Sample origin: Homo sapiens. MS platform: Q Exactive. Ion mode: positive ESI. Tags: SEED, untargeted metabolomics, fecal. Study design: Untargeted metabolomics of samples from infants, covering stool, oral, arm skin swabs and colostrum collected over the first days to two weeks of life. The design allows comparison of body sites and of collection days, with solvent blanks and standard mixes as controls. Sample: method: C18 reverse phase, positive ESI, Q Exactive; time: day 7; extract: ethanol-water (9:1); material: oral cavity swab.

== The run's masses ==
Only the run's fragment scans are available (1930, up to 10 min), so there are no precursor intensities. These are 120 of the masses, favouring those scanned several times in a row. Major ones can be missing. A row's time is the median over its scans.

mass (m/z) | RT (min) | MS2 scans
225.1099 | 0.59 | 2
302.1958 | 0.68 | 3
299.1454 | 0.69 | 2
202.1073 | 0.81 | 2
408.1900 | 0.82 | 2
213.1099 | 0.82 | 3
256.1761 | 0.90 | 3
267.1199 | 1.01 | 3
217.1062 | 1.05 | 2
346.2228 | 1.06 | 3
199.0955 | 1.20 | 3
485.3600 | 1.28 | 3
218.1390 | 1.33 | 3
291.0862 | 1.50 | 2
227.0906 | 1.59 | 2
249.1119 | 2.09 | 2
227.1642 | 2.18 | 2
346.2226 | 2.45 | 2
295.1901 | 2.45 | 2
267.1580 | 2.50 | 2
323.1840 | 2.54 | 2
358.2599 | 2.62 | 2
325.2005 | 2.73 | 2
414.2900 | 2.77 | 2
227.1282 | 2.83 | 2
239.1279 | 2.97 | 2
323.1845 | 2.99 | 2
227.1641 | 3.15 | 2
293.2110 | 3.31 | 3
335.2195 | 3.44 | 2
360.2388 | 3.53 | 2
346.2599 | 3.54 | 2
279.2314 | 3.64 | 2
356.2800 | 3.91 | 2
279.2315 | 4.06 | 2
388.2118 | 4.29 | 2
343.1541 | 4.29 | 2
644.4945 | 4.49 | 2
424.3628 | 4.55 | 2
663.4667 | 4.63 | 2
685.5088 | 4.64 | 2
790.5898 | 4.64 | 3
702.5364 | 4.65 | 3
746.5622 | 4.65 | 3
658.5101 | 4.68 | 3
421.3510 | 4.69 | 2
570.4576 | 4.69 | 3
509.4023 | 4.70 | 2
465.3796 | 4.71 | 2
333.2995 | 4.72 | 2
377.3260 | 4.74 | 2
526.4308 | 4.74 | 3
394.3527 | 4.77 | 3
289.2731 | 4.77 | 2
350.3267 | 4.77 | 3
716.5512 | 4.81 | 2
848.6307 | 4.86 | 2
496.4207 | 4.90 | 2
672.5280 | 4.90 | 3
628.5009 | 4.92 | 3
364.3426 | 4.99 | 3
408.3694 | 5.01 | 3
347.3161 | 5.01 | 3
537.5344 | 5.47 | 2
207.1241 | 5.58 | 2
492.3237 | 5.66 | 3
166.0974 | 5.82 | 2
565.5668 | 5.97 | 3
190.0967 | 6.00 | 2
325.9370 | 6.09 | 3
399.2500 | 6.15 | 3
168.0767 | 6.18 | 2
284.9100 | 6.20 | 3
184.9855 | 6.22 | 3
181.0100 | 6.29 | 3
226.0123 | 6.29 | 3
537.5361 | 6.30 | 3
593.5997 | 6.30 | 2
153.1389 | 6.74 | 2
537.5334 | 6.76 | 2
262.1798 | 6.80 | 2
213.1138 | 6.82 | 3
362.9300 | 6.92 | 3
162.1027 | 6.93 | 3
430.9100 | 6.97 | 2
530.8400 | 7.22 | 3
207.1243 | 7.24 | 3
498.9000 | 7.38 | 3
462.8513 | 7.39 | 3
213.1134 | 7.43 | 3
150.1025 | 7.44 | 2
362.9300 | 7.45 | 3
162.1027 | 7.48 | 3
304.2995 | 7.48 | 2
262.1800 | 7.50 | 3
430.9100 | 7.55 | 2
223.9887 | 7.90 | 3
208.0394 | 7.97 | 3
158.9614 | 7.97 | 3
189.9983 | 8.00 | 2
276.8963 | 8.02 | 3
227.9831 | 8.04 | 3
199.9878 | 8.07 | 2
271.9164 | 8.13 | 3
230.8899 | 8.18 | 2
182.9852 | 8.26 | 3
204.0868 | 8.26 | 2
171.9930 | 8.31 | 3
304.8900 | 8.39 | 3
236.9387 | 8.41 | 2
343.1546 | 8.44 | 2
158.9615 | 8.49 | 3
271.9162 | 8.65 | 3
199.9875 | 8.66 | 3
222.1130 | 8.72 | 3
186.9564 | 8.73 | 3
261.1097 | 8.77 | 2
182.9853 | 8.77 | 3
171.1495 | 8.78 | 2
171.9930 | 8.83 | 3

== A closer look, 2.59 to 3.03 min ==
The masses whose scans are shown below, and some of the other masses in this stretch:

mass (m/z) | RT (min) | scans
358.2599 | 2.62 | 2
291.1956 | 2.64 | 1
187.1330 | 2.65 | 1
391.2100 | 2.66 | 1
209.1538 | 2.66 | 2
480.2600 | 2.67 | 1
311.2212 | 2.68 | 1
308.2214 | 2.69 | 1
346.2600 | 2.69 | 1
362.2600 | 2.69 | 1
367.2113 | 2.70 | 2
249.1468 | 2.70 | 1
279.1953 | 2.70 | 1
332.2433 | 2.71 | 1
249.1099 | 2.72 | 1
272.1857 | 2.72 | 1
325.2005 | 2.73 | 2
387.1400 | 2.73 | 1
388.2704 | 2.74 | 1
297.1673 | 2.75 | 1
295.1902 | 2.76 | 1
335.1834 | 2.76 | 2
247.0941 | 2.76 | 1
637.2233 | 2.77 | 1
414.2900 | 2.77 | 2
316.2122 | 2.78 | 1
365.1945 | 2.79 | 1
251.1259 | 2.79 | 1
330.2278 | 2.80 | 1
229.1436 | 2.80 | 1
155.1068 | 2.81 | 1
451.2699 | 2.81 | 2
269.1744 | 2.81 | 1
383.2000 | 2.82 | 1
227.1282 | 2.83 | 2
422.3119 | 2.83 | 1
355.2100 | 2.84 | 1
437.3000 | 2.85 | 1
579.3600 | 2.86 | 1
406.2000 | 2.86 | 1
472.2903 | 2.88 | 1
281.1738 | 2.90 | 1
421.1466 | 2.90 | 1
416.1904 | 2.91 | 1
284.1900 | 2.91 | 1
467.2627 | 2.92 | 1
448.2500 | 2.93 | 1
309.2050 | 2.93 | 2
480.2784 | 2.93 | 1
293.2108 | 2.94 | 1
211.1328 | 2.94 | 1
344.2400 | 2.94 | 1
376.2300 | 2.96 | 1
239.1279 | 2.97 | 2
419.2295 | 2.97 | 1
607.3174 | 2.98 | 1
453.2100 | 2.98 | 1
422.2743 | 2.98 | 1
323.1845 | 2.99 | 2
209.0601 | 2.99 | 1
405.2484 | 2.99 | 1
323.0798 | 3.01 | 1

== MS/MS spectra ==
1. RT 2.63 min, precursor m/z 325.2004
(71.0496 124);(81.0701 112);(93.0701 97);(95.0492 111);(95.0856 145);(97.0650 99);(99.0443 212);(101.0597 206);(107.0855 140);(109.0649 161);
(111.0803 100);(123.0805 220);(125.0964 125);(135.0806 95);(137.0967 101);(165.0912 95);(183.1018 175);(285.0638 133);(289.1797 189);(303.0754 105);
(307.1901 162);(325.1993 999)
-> Peaks explained: 123.0805 C8H11O+, 101.0597 C5H9O2+, 99.0443 C5H7O2+. Ion formula C18H29O5+; adduct and structure open.

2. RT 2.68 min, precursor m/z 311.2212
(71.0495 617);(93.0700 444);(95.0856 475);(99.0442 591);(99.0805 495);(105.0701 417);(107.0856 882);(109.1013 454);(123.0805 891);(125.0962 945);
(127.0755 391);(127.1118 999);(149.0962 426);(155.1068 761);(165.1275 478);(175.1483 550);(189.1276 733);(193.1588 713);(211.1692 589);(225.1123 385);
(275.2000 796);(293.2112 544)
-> Ion formula C18H31O4+; adduct and structure open.

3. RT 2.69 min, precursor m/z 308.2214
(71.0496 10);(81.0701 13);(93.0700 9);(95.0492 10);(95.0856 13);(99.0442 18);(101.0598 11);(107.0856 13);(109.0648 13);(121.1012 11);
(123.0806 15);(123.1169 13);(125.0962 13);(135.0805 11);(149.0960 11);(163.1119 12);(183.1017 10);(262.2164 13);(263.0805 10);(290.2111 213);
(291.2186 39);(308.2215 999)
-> Ion formula C18H30NO3+; adduct and structure open.

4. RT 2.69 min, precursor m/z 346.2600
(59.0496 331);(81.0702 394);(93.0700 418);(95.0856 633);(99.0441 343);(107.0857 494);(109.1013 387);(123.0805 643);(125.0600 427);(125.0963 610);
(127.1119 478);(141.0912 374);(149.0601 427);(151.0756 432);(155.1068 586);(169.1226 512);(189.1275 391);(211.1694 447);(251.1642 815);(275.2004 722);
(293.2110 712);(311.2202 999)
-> Assigned ions: 311.2202 C18H31O4+, 251.1642 C15H23O3+. Ion C18H36NO5+, likely [M+NH4]+ of C18H32O5; structure open.

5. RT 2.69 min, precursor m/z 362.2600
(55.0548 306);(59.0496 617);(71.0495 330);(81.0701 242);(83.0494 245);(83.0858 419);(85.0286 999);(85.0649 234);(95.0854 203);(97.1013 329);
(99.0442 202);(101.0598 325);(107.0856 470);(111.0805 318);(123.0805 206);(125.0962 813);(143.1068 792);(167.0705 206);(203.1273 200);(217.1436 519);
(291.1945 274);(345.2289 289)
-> Small ions: 107.0856 C8H11+, 85.0286 C4H5O2+, 83.0858 C6H11+, 71.0495 C4H7O+, 59.0496 C3H7O+. Formula: undetermined. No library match.

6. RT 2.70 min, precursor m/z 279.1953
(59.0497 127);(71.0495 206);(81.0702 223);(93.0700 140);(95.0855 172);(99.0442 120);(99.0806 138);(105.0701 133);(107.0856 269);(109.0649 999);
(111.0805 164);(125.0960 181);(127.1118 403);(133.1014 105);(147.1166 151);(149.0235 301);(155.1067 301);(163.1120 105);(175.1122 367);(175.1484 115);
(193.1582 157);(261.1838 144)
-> Peaks explained: 175.1122 C12H15O+, 127.1118 C8H15O+, 109.0649 C7H9O+. Ion formula C17H27O3+; adduct and structure open.

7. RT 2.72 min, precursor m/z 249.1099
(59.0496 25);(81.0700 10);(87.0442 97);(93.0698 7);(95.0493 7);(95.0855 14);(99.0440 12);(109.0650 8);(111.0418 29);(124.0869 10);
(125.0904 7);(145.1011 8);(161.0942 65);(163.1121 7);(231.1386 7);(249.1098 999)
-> Fragments: 161.0942 C9H14NaO+, 111.0418 C4H8NaO2+, 87.0442 C4H7O2+. Ion C12H18NaO4+, likely [M+Na]+ of C12H18O4; structure open.

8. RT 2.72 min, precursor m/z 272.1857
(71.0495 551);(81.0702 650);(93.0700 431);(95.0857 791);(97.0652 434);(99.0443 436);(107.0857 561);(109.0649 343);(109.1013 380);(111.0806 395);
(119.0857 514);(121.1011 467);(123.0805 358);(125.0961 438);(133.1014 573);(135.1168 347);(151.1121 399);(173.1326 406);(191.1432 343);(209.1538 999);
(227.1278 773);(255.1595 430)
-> Assigned ions: 227.1278 C12H19O4+, 209.1538 C13H21O2+, 95.0857 C7H11+. Ion formula C14H26NO4+; adduct and structure open.

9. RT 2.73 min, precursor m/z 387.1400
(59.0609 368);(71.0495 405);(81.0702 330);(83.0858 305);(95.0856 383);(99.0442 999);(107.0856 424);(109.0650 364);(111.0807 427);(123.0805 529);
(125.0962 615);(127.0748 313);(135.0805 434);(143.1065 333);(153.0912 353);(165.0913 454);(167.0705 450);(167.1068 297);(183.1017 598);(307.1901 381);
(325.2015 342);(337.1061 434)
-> Small ions: 107.0856 C8H11+, 95.0856 C7H11+, 81.0702 C6H9+, 71.0495 C4H7O+, 59.0609 C2H7N2+. Formula candidates: C16H23N2O9+, score 0.27. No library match.

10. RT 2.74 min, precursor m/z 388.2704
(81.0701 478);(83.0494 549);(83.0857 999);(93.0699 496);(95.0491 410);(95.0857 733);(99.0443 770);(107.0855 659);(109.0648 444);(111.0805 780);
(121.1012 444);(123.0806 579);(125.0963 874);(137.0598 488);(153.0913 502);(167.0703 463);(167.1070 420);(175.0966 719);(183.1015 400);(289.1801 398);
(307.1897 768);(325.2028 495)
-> Ion formula probably C20H38NO6+. Another ion of the same compound would help confirm this.

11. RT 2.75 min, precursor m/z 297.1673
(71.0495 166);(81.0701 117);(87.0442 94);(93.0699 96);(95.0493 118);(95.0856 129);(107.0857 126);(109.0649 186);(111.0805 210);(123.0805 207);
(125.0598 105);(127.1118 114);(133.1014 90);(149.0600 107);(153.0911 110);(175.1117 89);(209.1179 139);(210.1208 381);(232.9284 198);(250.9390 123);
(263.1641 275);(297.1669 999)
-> Small ions: 107.0857 C8H11+, 95.0856 C7H11+, 93.0699 C7H9+, 81.0701 C6H9+, 71.0495 C4H7O+. Formula: undetermined. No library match.

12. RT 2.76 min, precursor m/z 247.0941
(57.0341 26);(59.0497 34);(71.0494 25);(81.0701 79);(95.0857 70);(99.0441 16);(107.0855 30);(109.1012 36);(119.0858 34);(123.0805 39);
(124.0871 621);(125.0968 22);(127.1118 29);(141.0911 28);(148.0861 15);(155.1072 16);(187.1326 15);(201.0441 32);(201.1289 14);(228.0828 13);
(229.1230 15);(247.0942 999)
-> Fragments: 123.0805 C8H11O+, 119.0858 C9H11+, 109.1012 C8H13+, 95.0857 C7H11+, 81.0701 C6H9+, 59.0497 C3H7O+. Ion formula probably C12H16NaO4+.

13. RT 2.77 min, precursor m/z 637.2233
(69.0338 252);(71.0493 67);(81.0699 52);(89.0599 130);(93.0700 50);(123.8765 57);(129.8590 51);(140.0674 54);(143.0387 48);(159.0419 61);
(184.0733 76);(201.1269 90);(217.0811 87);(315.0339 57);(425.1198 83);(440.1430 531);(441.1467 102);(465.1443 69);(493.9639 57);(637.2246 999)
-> Fragments: 425.1198 C21H22NaO8+, 201.1269 C14H17O+, 159.0419 C8H8NaO2+, 89.0599 C4H9O2+, 71.0493 C4H7O+, 69.0338 C4H5O+. Ion C32H38NaO12+, likely [M+Na]+ of C32H38O12; structure open.
Structure candidates for C32H38O12 [M+Na]+, most likely first: buddlenol C, COc1cc(C(O)C(CO)Oc2c(OC)cc(C3OCC4C(c5cc(OC)c(O)c(OC)c5)OCC34)cc2OC)ccc1O: 0.18 | COc1ccc(C(O)C(CO)Oc2c(OC)cc(C3OCC4C(c5cc(OC)c(O)c(OC)c5)OCC34)cc2OC)cc1O: 0.03 | not listed: 0.79

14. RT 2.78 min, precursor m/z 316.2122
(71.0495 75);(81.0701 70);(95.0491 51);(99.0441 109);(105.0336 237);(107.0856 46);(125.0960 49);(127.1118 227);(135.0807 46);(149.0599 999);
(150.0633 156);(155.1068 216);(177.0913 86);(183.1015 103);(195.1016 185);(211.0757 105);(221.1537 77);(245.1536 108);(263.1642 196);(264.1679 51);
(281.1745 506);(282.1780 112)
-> Mass differences fit H2O + NH3 to 281.1745. Fragment formulas: 281.1745 C16H25O4+, 263.1642 C16H23O3+, 155.1068 C9H15O2+, 149.0599 C9H9O2+, 127.1118 C8H15O+, 105.0336 C7H5O+. Ion C16H30NO5+, likely [M+NH4]+ of C16H26O5; structure open.

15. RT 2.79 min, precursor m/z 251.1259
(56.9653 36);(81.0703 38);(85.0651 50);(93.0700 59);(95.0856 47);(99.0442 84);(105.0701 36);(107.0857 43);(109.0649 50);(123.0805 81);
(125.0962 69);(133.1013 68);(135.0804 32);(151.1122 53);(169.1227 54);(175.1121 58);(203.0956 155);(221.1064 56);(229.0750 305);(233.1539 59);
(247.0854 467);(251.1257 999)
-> Assigned ions: 133.1013 C10H13+, 125.0962 C8H13O+, 123.0805 C8H11O+, 99.0442 C5H7O2+. Ion C12H20NaO4+, likely [M+Na]+ of C12H20O4; structure open.

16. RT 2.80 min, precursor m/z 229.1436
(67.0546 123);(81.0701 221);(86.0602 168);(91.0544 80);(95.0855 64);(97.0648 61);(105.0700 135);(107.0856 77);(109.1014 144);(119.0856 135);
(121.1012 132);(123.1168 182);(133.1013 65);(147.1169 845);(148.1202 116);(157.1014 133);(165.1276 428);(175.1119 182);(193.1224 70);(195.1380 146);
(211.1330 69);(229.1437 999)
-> Comes out with scan 15, and the two masses fit one molecule, C12H20O4, as [M+Na]+ there and [M+H]+ here. Mass differences fit 3 H2O to 175.1119, CH2O2 + H2O to 165.1276. Assigned ions: 165.1276 C11H17O+, 147.1169 C11H15+. Probably FA 12:2;O2, C12H20O4, as [M+H]+.

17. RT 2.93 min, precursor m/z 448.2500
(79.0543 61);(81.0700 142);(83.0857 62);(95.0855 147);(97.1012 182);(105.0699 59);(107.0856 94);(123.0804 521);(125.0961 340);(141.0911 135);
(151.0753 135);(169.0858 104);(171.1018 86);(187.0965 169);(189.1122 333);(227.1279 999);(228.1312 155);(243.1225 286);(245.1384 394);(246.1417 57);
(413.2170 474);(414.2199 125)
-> Small ions: 107.0856 C8H11+, 97.1012 C7H13+, 95.0855 C7H11+, 83.0857 C6H11+, 81.0700 C6H9+. Formula: undetermined. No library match.

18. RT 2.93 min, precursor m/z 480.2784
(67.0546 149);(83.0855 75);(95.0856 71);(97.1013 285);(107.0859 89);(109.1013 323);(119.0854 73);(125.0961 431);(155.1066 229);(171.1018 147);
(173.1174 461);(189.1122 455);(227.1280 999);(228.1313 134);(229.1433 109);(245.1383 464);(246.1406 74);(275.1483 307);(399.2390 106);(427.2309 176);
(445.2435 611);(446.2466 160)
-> Mass differences fit H2O + NH3 to 445.2435. Assigned ions: 445.2435 C22H37O9+, 227.1280 C12H19O4+. Ion formula probably C22H42NO10+.

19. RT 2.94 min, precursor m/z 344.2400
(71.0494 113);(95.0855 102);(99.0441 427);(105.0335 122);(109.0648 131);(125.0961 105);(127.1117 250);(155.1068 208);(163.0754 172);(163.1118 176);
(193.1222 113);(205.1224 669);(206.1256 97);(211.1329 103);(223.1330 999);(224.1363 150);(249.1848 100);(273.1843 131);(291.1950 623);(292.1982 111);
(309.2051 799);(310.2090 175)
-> Small ions: 95.0855 C7H11+, 71.0494 C4H7O+. Formula: undetermined. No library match.

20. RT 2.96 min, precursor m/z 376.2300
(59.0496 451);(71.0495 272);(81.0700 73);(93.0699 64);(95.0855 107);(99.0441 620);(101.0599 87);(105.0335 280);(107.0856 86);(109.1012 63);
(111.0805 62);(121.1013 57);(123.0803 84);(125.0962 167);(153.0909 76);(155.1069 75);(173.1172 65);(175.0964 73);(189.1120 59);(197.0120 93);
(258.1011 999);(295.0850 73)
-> Small ions: 107.0856 C8H11+, 95.0855 C7H11+, 81.0700 C6H9+, 71.0495 C4H7O+, 59.0496 C3H7O+. Formula: undetermined. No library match.

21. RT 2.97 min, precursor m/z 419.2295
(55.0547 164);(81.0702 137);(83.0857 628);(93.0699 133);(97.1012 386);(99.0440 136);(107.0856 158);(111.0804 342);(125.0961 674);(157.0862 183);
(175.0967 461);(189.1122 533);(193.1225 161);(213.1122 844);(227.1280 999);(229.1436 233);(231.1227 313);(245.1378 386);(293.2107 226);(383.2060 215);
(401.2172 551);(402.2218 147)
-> Peaks explained: 227.1280 C12H19O4+, 213.1122 C11H17O4+, 125.0961 C8H13O+. Ion formula probably C20H35O9+.

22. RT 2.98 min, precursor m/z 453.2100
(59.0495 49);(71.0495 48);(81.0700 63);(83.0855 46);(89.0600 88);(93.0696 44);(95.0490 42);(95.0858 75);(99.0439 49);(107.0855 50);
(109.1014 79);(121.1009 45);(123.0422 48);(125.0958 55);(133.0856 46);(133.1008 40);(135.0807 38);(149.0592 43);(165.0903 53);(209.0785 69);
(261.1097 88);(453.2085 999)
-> Peaks explained: 261.1097 C13H18NaO4+, 209.0785 C9H14NaO4+, 109.1014 C8H13+, 95.0858 C7H11+, 89.0600 C4H9O2+, 81.0700 C6H9+. Ion C21H34NaO9+, likely [M+Na]+ of C21H34O9; structure open.

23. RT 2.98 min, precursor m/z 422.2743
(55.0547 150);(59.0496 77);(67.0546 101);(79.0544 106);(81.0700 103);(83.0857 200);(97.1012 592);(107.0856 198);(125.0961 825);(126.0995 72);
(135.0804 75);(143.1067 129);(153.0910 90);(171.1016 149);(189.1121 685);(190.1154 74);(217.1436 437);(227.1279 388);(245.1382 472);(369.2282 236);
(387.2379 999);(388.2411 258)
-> Mass differences fit H2O + NH3 to 387.2379. Peaks explained: 387.2379 C20H35O7+, 245.1382 C12H21O5+, 217.1436 C11H21O4+, 189.1121 C9H17O4+, 125.0961 C8H13O+, 97.1012 C7H13+. Ion formula probably C20H40NO8+.

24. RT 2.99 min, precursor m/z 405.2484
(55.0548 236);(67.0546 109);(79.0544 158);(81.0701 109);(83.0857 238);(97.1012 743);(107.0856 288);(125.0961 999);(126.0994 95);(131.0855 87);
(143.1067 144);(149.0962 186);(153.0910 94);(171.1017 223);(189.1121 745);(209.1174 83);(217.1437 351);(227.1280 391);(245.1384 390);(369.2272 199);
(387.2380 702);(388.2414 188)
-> Mass differences fit H2O to 387.2380, 2 H2O to 369.2272. Fragments: 387.2380 C20H35O7+, 245.1384 C12H21O5+, 227.1280 C12H19O4+, 189.1121 C9H17O4+, 125.0961 C8H13O+, 97.1012 C7H13+. Ion formula probably C20H37O8+.

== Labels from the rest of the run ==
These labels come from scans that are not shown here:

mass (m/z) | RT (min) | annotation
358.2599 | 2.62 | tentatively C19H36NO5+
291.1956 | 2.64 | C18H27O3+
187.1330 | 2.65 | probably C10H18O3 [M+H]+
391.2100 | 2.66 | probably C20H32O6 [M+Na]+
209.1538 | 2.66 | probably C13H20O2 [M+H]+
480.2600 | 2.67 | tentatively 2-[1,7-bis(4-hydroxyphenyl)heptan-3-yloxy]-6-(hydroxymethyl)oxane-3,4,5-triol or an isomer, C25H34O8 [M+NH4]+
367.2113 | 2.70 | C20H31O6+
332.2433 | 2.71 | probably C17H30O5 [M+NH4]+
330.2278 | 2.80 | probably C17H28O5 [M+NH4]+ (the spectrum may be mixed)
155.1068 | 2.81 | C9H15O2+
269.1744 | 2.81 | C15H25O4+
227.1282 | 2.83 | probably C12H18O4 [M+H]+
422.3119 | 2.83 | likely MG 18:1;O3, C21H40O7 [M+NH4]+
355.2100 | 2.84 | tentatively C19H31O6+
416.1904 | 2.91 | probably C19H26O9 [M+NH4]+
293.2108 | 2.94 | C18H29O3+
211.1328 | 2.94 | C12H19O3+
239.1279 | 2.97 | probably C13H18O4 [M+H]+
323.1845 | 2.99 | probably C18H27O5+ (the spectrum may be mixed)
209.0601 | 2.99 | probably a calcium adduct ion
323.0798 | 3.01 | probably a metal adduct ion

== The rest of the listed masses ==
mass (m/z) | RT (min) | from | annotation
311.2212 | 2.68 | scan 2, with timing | probably [M+H-H2O]+ of the molecule that gives 346.2600 (C18H32O5)
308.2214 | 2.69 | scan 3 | C18H30NO3+
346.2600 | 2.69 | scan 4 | probably C18H32O5 [M+NH4]+
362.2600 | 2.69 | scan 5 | no label
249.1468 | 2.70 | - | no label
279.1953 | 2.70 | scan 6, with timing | probably [M+H-2H2O]+ of the molecule that gives 332.2433 (C17H30O5)
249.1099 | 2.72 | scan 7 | probably C12H18O4 [M+Na]+
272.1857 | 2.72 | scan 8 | C14H26NO4+
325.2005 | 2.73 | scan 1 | C18H29O5+
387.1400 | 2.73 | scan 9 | no label
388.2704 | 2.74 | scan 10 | tentatively C20H38NO6+
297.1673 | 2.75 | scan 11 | no label
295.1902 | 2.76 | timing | probably [M+H-H2O]+ of the molecule that gives 330.2278 (C17H28O5)
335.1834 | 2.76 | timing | probably [M+Na]+ of the molecule that gives 330.2278 (C17H28O5)
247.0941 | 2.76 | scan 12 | tentatively C12H16NaO4+
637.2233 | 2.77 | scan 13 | probably C32H38O12 [M+Na]+
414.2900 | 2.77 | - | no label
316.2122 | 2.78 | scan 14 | probably C16H26O5 [M+NH4]+
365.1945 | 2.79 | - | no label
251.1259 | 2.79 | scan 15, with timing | probably [M+Na]+ of the molecule that gives 229.1436 (likely FA 12:2;O2)
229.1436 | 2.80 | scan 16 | likely FA 12:2;O2, C12H20O4 [M+H]+
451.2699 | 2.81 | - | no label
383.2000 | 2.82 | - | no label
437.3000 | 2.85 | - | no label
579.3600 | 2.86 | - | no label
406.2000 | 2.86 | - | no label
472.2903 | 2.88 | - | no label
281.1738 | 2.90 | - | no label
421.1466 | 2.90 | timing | probably [M+Na]+ of the molecule that gives 416.1904 (C19H26O9)
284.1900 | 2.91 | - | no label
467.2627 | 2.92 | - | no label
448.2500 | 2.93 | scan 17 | no label
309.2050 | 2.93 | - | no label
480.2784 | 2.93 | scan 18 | tentatively C22H42NO10+
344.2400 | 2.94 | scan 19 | no label
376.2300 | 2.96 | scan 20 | no label
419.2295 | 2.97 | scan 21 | tentatively C20H35O9+
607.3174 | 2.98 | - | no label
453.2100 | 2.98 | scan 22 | probably C21H34O9 [M+Na]+
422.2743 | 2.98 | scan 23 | tentatively C20H40NO8+
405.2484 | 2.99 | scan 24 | tentatively C20H37O8+

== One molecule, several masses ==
- At 2.69 min, 2 masses probably come from one molecule, C18H32O5: 346.2600 [M+NH4]+ and 311.2212 [M+H-H2O]+.
- At 2.71 min, 2 masses probably come from one molecule, C17H30O5: 332.2433 [M+NH4]+ and 279.1953 [M+H-2H2O]+.
- At 2.80 min, 3 masses probably come from one molecule, C17H28O5: 330.2278 [M+NH4]+, 335.1834 [M+Na]+ and 295.1902 [M+H-H2O]+.
- At 2.80 min, 2 masses probably come from one molecule, likely FA 12:2;O2 (C12H20O4): 229.1436 [M+H]+ and 251.1259 [M+Na]+.
- At 2.91 min, 2 masses probably come from one molecule, C19H26O9: 416.1904 [M+NH4]+ and 421.1466 [M+Na]+.